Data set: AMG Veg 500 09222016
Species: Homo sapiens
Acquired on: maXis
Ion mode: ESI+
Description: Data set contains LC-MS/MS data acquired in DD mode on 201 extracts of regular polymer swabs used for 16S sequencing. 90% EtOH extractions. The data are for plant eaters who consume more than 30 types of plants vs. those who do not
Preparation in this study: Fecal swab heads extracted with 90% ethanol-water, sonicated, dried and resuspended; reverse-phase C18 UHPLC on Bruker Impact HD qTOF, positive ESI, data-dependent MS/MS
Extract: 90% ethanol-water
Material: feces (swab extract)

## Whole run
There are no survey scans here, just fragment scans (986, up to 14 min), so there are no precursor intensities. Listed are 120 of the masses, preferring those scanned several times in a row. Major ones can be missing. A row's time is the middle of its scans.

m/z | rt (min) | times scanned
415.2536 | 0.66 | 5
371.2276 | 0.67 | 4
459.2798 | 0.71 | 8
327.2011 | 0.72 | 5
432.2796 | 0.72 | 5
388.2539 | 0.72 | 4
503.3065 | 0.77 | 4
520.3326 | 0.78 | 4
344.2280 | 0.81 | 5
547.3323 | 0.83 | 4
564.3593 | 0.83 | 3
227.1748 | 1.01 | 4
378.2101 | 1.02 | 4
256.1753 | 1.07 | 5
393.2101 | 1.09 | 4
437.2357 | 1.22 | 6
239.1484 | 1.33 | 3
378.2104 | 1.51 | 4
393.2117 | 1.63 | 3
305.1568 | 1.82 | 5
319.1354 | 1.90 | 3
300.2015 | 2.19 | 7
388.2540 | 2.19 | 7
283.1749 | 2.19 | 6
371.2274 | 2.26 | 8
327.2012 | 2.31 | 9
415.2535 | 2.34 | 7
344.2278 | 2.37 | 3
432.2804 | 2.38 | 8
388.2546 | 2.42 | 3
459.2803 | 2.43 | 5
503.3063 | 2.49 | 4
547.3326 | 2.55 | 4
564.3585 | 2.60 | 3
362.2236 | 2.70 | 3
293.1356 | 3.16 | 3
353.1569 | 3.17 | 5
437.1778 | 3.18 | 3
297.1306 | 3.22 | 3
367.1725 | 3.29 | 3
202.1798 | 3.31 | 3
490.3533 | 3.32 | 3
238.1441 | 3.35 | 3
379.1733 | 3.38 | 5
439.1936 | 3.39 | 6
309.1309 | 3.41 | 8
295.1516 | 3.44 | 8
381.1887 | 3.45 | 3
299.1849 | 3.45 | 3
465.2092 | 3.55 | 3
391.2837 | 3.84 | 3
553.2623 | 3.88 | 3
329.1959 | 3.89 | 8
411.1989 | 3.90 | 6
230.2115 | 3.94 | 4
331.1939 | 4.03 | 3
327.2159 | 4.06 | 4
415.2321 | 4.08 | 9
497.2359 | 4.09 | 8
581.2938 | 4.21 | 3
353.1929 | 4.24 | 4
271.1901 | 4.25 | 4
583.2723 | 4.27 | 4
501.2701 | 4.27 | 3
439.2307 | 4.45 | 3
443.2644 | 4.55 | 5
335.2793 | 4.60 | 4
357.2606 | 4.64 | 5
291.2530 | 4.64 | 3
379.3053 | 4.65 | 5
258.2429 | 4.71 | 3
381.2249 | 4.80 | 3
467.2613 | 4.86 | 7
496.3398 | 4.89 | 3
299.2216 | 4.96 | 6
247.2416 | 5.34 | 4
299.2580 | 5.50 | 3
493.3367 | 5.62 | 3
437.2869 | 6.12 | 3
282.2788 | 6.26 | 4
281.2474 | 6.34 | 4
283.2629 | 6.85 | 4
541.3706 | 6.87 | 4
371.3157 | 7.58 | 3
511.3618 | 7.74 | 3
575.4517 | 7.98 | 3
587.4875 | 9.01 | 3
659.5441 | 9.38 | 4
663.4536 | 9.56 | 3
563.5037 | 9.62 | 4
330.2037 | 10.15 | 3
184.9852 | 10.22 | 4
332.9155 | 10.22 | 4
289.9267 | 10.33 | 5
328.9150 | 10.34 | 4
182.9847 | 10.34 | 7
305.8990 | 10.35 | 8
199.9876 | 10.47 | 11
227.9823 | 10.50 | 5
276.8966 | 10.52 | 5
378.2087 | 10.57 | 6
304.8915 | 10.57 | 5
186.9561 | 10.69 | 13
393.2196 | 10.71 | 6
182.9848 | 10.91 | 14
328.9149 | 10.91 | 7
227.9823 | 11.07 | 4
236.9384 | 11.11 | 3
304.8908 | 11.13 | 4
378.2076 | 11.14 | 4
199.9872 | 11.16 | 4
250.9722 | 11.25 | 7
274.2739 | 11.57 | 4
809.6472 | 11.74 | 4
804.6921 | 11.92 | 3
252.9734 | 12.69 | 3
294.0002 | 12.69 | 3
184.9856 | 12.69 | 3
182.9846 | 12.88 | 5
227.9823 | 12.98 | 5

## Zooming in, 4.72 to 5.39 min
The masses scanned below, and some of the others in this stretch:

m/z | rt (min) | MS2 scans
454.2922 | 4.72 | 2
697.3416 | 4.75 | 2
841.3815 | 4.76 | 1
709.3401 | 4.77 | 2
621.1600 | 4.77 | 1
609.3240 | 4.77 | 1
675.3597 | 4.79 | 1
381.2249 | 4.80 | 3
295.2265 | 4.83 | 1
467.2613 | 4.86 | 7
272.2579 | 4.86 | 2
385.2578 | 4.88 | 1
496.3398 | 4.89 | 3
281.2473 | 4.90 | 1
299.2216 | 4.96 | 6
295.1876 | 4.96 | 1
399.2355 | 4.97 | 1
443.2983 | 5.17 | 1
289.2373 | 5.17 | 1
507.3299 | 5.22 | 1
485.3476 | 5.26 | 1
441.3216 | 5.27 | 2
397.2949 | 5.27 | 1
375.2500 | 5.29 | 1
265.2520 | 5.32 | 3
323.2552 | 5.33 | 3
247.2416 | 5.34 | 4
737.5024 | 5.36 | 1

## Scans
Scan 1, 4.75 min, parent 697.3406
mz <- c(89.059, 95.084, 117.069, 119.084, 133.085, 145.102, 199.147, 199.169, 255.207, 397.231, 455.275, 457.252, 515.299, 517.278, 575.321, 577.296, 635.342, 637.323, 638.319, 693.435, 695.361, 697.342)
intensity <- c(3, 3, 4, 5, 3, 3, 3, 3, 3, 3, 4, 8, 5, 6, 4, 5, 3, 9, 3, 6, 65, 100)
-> Low-mass fragments fit 119.084 C9H11+, 117.069 C9H9+. Formula: undetermined. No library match.

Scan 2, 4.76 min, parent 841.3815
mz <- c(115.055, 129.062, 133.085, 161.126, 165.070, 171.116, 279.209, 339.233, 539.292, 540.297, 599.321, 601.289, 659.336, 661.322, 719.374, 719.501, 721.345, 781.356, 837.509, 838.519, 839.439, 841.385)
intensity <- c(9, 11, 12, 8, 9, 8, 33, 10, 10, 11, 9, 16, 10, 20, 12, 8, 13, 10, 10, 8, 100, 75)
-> Precursor loses C2H4O2 to 781.356. Low-mass fragments fit 171.116 C13H15+. Formula: undetermined. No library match.

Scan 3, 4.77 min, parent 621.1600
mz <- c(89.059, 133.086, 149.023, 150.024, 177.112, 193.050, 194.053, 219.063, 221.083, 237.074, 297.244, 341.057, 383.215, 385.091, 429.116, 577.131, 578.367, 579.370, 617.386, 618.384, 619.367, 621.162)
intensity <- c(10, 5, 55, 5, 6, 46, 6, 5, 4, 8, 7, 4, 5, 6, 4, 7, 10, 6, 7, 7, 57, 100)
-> Low-mass fragments fit 133.086 C6H13O3+, 89.059 C4H9O2+. Often a marker: 89.059 (polyethylene glycol unit); isomers are possible. Formula: undetermined. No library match.

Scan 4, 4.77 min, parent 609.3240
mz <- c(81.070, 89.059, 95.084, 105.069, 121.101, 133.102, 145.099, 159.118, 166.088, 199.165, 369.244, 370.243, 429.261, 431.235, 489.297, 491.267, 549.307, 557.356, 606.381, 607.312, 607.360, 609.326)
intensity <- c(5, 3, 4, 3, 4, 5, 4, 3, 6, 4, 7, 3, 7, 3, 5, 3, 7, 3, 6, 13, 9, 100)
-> Precursor loses C6H12O6 to 429.261. Low-mass fragments fit 105.069 C8H9+, 89.059 C4H9O2+, 81.070 C6H9+. Often a marker: 89.059 (polyethylene glycol unit); isomers are possible. Formula: undetermined. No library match.

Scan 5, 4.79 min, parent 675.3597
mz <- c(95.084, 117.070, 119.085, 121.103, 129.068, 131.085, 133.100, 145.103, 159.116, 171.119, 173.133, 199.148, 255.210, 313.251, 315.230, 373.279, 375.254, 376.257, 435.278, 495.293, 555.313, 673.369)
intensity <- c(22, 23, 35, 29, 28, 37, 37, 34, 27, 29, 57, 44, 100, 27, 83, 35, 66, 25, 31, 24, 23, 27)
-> Precursor loses C6H12O6 to 495.293. Low-mass fragments fit 159.116 C12H15+, 131.085 C10H11+, 119.085 C9H11+, 95.084 C7H11+. Formula: undetermined. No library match.

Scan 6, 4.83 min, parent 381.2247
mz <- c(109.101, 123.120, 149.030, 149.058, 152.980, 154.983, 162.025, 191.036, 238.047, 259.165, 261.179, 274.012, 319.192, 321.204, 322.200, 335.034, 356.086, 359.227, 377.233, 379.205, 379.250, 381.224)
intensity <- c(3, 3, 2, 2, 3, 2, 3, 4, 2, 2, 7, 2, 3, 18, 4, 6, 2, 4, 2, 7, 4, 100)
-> Best ion formula, uncertain: C19H34NaO6+. This scan alone may not settle the call.

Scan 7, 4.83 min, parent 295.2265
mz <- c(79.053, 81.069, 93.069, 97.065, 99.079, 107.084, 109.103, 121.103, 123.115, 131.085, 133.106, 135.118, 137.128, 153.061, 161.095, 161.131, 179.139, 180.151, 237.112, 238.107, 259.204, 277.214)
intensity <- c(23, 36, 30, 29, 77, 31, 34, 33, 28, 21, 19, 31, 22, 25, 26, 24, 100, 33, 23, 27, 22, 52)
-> Composition C18H31O3+; not identified further.

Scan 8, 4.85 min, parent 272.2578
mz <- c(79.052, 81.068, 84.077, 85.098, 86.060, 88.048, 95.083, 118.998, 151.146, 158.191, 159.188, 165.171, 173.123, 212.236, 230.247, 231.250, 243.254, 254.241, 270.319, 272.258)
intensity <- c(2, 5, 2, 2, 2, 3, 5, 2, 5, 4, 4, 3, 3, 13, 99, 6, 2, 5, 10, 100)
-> Best ion formula, uncertain: C16H34NO2+. This scan alone may not settle the call.
Annotated peaks: 272.258: precursor; 230.247: C14H32NO+ (C2H2O lost); 212.236: C14H30N+ (C2H4O2 lost)

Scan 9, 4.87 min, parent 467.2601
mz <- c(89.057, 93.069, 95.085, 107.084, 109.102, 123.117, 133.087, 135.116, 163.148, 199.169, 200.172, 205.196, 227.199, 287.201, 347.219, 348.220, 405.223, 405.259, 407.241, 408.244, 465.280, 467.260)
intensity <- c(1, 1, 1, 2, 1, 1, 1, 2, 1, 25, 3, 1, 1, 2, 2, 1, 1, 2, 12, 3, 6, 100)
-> Best ion formula, uncertain: C23H40NaO8+. This scan alone may not settle the call.

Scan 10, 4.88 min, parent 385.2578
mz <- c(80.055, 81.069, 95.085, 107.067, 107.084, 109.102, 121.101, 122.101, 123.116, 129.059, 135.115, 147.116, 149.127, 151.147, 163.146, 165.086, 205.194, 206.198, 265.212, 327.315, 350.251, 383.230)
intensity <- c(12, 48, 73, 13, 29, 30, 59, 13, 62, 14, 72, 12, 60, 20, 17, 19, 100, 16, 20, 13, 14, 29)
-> Ion C21H37O6+, likely [M+H]+ of C21H36O6; structure open. Likely class: Prenol lipids.
Annotated peaks: 205.194: C15H25+ (C6H12O6 lost); 151.147: C11H19+; 147.116: C11H15+; 135.115: C10H15+; 123.116: C9H15+; 121.101: C9H13+; 109.102: C8H13+; 107.084: C8H11+; 95.085: C7H11+; 81.069: C6H9+

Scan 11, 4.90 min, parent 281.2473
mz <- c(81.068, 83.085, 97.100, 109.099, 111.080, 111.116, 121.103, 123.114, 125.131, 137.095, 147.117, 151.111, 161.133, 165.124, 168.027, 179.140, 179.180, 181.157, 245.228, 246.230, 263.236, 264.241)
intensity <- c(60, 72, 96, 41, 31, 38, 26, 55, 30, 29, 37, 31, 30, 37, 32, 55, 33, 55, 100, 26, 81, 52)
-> Composition C18H33O2+; not identified further. This scan alone may not settle the call.

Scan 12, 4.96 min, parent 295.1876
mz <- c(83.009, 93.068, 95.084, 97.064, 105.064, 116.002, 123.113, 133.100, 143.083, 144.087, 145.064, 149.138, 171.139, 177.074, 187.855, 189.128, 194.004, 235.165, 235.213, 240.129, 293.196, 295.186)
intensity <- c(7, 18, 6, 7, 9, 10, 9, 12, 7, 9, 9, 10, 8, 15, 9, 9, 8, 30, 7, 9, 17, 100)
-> Best ion formula, uncertain: C15H28NaO4+.

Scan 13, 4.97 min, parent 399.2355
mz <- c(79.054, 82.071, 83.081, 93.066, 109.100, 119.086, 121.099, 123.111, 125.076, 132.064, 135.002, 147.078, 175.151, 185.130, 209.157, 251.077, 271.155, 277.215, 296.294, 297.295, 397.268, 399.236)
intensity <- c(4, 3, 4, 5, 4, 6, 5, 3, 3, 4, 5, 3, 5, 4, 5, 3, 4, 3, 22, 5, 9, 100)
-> Low-mass fragments fit 109.100 C8H13+, 79.054 C6H7+. Formula: undetermined. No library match.

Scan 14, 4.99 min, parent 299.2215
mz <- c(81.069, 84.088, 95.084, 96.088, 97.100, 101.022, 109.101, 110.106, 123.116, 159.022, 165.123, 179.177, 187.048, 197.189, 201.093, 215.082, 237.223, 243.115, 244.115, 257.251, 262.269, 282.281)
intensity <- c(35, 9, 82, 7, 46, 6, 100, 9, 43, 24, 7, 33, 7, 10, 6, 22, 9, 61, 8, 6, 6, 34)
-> Ion C17H31O4+, likely [M+H]+ of C17H30O4; structure open. This scan alone may not settle the call.
Annotated peaks: 197.189: C13H25O+ (C4H6O3 lost); 123.116: C9H15+ (C8H16O4 lost); 109.101: C8H13+ (C9H18O4 lost); 101.022: C4H5O3+ (C13H26O lost); 97.100: C7H13+; 95.084: C7H11+; 81.069: C6H9+

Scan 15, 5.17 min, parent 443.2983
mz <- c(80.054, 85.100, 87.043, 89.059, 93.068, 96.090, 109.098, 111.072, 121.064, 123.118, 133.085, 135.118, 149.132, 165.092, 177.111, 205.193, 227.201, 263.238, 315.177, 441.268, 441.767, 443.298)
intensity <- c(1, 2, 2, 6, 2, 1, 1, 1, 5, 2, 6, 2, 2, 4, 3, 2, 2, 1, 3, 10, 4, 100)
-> Low-mass fragments fit 149.132 C11H17+, 121.064 C8H9O+, 89.059 C4H9O2+, 87.043 C4H7O2+, 85.100 C6H13+. Often a marker: 89.059 (polyethylene glycol unit); isomers are possible. Formula: undetermined. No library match.

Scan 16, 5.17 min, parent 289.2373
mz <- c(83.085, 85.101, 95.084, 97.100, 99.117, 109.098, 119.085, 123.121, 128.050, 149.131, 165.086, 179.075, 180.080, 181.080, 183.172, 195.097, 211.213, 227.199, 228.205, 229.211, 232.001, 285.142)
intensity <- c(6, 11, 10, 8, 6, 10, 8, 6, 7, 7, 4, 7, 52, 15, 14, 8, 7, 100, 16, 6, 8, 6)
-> Best ion formula, uncertain: C16H33O4+.
Ranked candidates for C16H32O4 [M+H]+: Diethylene glycol monolaurate, CCCCCCCCCCCC(=O)OCCOCCO (38%); 2-(1-hydroxyethoxy)ethyl 2-ethyl-5,6,6-trimethylheptanoate, CCC(CCC(C)C(C)(C)C)C(=O)OCCOC(C)O (11%); 10,16-dihydroxyhexadecanoic acid, O=C(O)CCCCCCCCC(O)CCCCCCO (3%); not listed (48%)
Annotated peaks: 227.199: C14H27O2+ (C2H6O2 lost); 183.172: C12H23O+ (C4H10O3 lost); 149.131: C11H17+; 119.085: C9H11+; 99.117: C7H15+ (C9H18O4 lost); 97.100: C7H13+ (C9H20O4 lost); 95.084: C7H11+; 85.101: C6H13+; 83.085: C6H11+

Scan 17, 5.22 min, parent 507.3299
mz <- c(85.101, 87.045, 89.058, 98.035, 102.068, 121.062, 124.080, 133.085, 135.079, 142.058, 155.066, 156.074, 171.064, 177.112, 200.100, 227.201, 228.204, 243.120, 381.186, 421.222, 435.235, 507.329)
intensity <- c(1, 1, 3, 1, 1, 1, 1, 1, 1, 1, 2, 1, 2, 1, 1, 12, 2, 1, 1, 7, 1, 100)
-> Ion C27H48NaO7+, likely [M+Na]+ of C27H48O7; structure open.

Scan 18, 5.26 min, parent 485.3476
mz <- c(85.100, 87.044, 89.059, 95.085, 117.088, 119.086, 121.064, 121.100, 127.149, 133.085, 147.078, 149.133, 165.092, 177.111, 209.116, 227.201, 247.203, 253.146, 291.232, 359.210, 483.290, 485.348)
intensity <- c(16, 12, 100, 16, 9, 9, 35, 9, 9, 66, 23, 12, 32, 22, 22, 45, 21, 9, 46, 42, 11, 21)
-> Appears at about the same time as scan 17, and the two masses fit one molecule, C27H48O7, as [M+Na]+ there and [M+H]+ here. So this ion is probably C27H49O7+.
Annotated peaks: 485.348: precursor; 209.116: C12H17O3+; 121.100: C9H13+; 121.064: C8H9O+; 95.085: C7H11+; 87.044: C4H7O2+; 85.100: C6H13+

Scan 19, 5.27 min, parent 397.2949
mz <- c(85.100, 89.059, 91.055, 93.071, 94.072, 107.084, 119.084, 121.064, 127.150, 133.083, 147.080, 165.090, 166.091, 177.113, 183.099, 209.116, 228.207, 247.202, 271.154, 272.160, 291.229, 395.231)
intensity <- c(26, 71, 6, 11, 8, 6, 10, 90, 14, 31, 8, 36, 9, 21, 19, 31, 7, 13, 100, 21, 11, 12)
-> Composition C23H41O5+; not identified further.
Annotated peaks: 291.229: C19H31O2+ (C4H10O3 lost); 209.116: C12H17O3+ (C11H24O2 lost); 165.090: C10H13O2+; 147.080: C10H11O+; 121.064: C8H9O+; 85.100: C6H13+

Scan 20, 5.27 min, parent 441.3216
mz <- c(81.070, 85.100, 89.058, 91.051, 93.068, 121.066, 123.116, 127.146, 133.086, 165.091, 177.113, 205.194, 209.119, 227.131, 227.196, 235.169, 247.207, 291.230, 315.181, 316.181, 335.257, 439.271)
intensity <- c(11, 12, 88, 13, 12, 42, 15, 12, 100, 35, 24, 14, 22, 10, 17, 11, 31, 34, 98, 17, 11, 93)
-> Composition C25H45O6+; not identified further. This scan alone may not settle the call.

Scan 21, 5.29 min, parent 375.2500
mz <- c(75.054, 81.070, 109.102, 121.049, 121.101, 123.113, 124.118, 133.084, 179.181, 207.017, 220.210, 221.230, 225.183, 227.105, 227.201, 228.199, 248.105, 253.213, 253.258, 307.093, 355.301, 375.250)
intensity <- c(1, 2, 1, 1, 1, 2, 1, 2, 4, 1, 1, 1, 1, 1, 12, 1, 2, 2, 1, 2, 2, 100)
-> Low-mass fragments fit 121.101 C9H13+, 81.070 C6H9+, 75.054 C2H7N2O+. Formula: undetermined. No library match.

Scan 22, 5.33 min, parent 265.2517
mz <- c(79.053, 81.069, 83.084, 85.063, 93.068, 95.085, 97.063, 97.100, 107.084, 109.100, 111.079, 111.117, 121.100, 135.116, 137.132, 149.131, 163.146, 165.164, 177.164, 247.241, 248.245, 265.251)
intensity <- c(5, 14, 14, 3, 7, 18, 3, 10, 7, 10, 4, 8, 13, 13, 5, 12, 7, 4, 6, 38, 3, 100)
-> Composition C18H33O+; not identified further. Likely class: Fatty Acyls.
Annotated peaks: 265.251: precursor; 247.241: C18H31+ (H2O lost); 163.146: C12H19+ (C6H14O lost); 149.131: C11H17+ (C7H16O lost); 137.132: C10H17+ (C8H16O lost); 135.116: C10H15+ (C8H18O lost); 121.100: C9H13+ (C9H20O lost); 111.117: C8H15+ (C10H18O lost); 109.100: C8H13+ (C10H20O lost); 97.100: C7H13+ (C11H20O lost); 95.085: C7H11+ (C11H22O lost); 93.068: C7H9+ (C11H24O lost); 83.084: C6H11+ (C12H22O lost); 81.069: C6H9+ (C12H24O lost); 79.053: C6H7+ (C12H26O lost)

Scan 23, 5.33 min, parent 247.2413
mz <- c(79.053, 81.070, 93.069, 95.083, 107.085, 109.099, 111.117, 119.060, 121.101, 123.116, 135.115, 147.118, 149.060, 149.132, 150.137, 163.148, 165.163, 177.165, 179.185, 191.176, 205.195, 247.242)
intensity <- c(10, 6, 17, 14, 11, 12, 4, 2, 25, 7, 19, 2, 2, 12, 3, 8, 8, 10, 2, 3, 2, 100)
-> Low-mass fragments fit 165.163 C12H21+, 163.148 C12H19+, 149.132 C11H17+, 123.116 C9H15+, 121.101 C9H13+, 111.117 C8H15+, 107.085 C8H11+, 93.069 C7H9+, 81.070 C6H9+, 79.053 C6H7+. Formula: undetermined. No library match.

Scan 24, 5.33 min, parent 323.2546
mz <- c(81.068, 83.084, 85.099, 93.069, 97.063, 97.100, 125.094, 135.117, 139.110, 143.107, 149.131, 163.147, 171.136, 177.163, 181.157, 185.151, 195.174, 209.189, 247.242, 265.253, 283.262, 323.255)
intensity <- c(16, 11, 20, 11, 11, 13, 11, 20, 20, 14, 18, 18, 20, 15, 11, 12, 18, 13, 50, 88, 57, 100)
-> Best ion formula, uncertain: C18H36NaO3+.
Annotated peaks: 323.255: precursor; 283.262: C18H35O2+ (HNaO lost); 265.253: C18H33O+; 209.189: C14H25O+; 195.174: C13H23O+; 181.157: C12H21O+; 177.163: C13H21+; 171.136: C10H19O2+ (C8H17NaO lost); 163.147: C12H19+; 149.131: C11H17+; 139.110: C9H15O+; 135.117: C10H15+; 125.094: C6H14NaO+ (C12H22O2 lost); 97.100: C7H13+; 97.063: C6H9O+; 93.069: C7H9+; 83.084: C6H11+

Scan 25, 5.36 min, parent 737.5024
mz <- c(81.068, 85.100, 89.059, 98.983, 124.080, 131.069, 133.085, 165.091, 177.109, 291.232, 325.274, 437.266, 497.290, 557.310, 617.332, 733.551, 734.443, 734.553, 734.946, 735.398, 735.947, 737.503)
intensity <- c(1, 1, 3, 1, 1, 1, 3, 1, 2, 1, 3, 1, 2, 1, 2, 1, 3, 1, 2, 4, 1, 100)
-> Low-mass fragments fit 165.091 C10H13O2+, 133.085 C6H13O3+, 89.059 C4H9O2+. Often a marker: 133.085 (polyethylene glycol unit), 89.059 (polyethylene glycol unit); isomers are possible. Formula: undetermined. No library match.

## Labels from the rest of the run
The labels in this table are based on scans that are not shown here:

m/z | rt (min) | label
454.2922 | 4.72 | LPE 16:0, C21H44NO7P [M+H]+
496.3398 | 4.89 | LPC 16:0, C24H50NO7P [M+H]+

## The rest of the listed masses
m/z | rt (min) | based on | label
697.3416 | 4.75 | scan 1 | not assigned
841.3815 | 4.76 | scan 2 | not assigned
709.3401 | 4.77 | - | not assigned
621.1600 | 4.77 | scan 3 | not assigned
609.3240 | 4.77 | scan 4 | not assigned
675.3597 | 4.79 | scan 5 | not assigned
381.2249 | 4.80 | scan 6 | tentatively C19H34NaO6+
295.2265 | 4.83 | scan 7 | probably C18H31O3+
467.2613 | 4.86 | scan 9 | tentatively C23H40NaO8+
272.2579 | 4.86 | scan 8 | tentatively C16H34NO2+
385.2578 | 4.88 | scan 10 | probably C21H36O6 [M+H]+
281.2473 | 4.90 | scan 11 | probably C18H33O2+
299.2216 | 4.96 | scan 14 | probably C17H30O4 [M+H]+
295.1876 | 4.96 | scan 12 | tentatively C15H28NaO4+
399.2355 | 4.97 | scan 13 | not assigned
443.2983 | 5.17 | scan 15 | not assigned
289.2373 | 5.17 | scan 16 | tentatively C16H33O4+
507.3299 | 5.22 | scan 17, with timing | probably [M+Na]+ of the molecule that gives 485.3476 (C27H48O7)
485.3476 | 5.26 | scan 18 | probably C27H48O7 [M+H]+
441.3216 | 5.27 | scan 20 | probably C25H45O6+
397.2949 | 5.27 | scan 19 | C23H41O5+
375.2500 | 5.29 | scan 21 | not assigned
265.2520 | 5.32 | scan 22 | C18H33O+
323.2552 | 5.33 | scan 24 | tentatively C18H36NaO3+
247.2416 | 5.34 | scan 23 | not assigned
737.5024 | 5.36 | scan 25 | not assigned

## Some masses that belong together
- At 5.26 min, 2 masses probably come from one molecule, C27H48O7: 485.3476 [M+H]+ and 507.3299 [M+Na]+.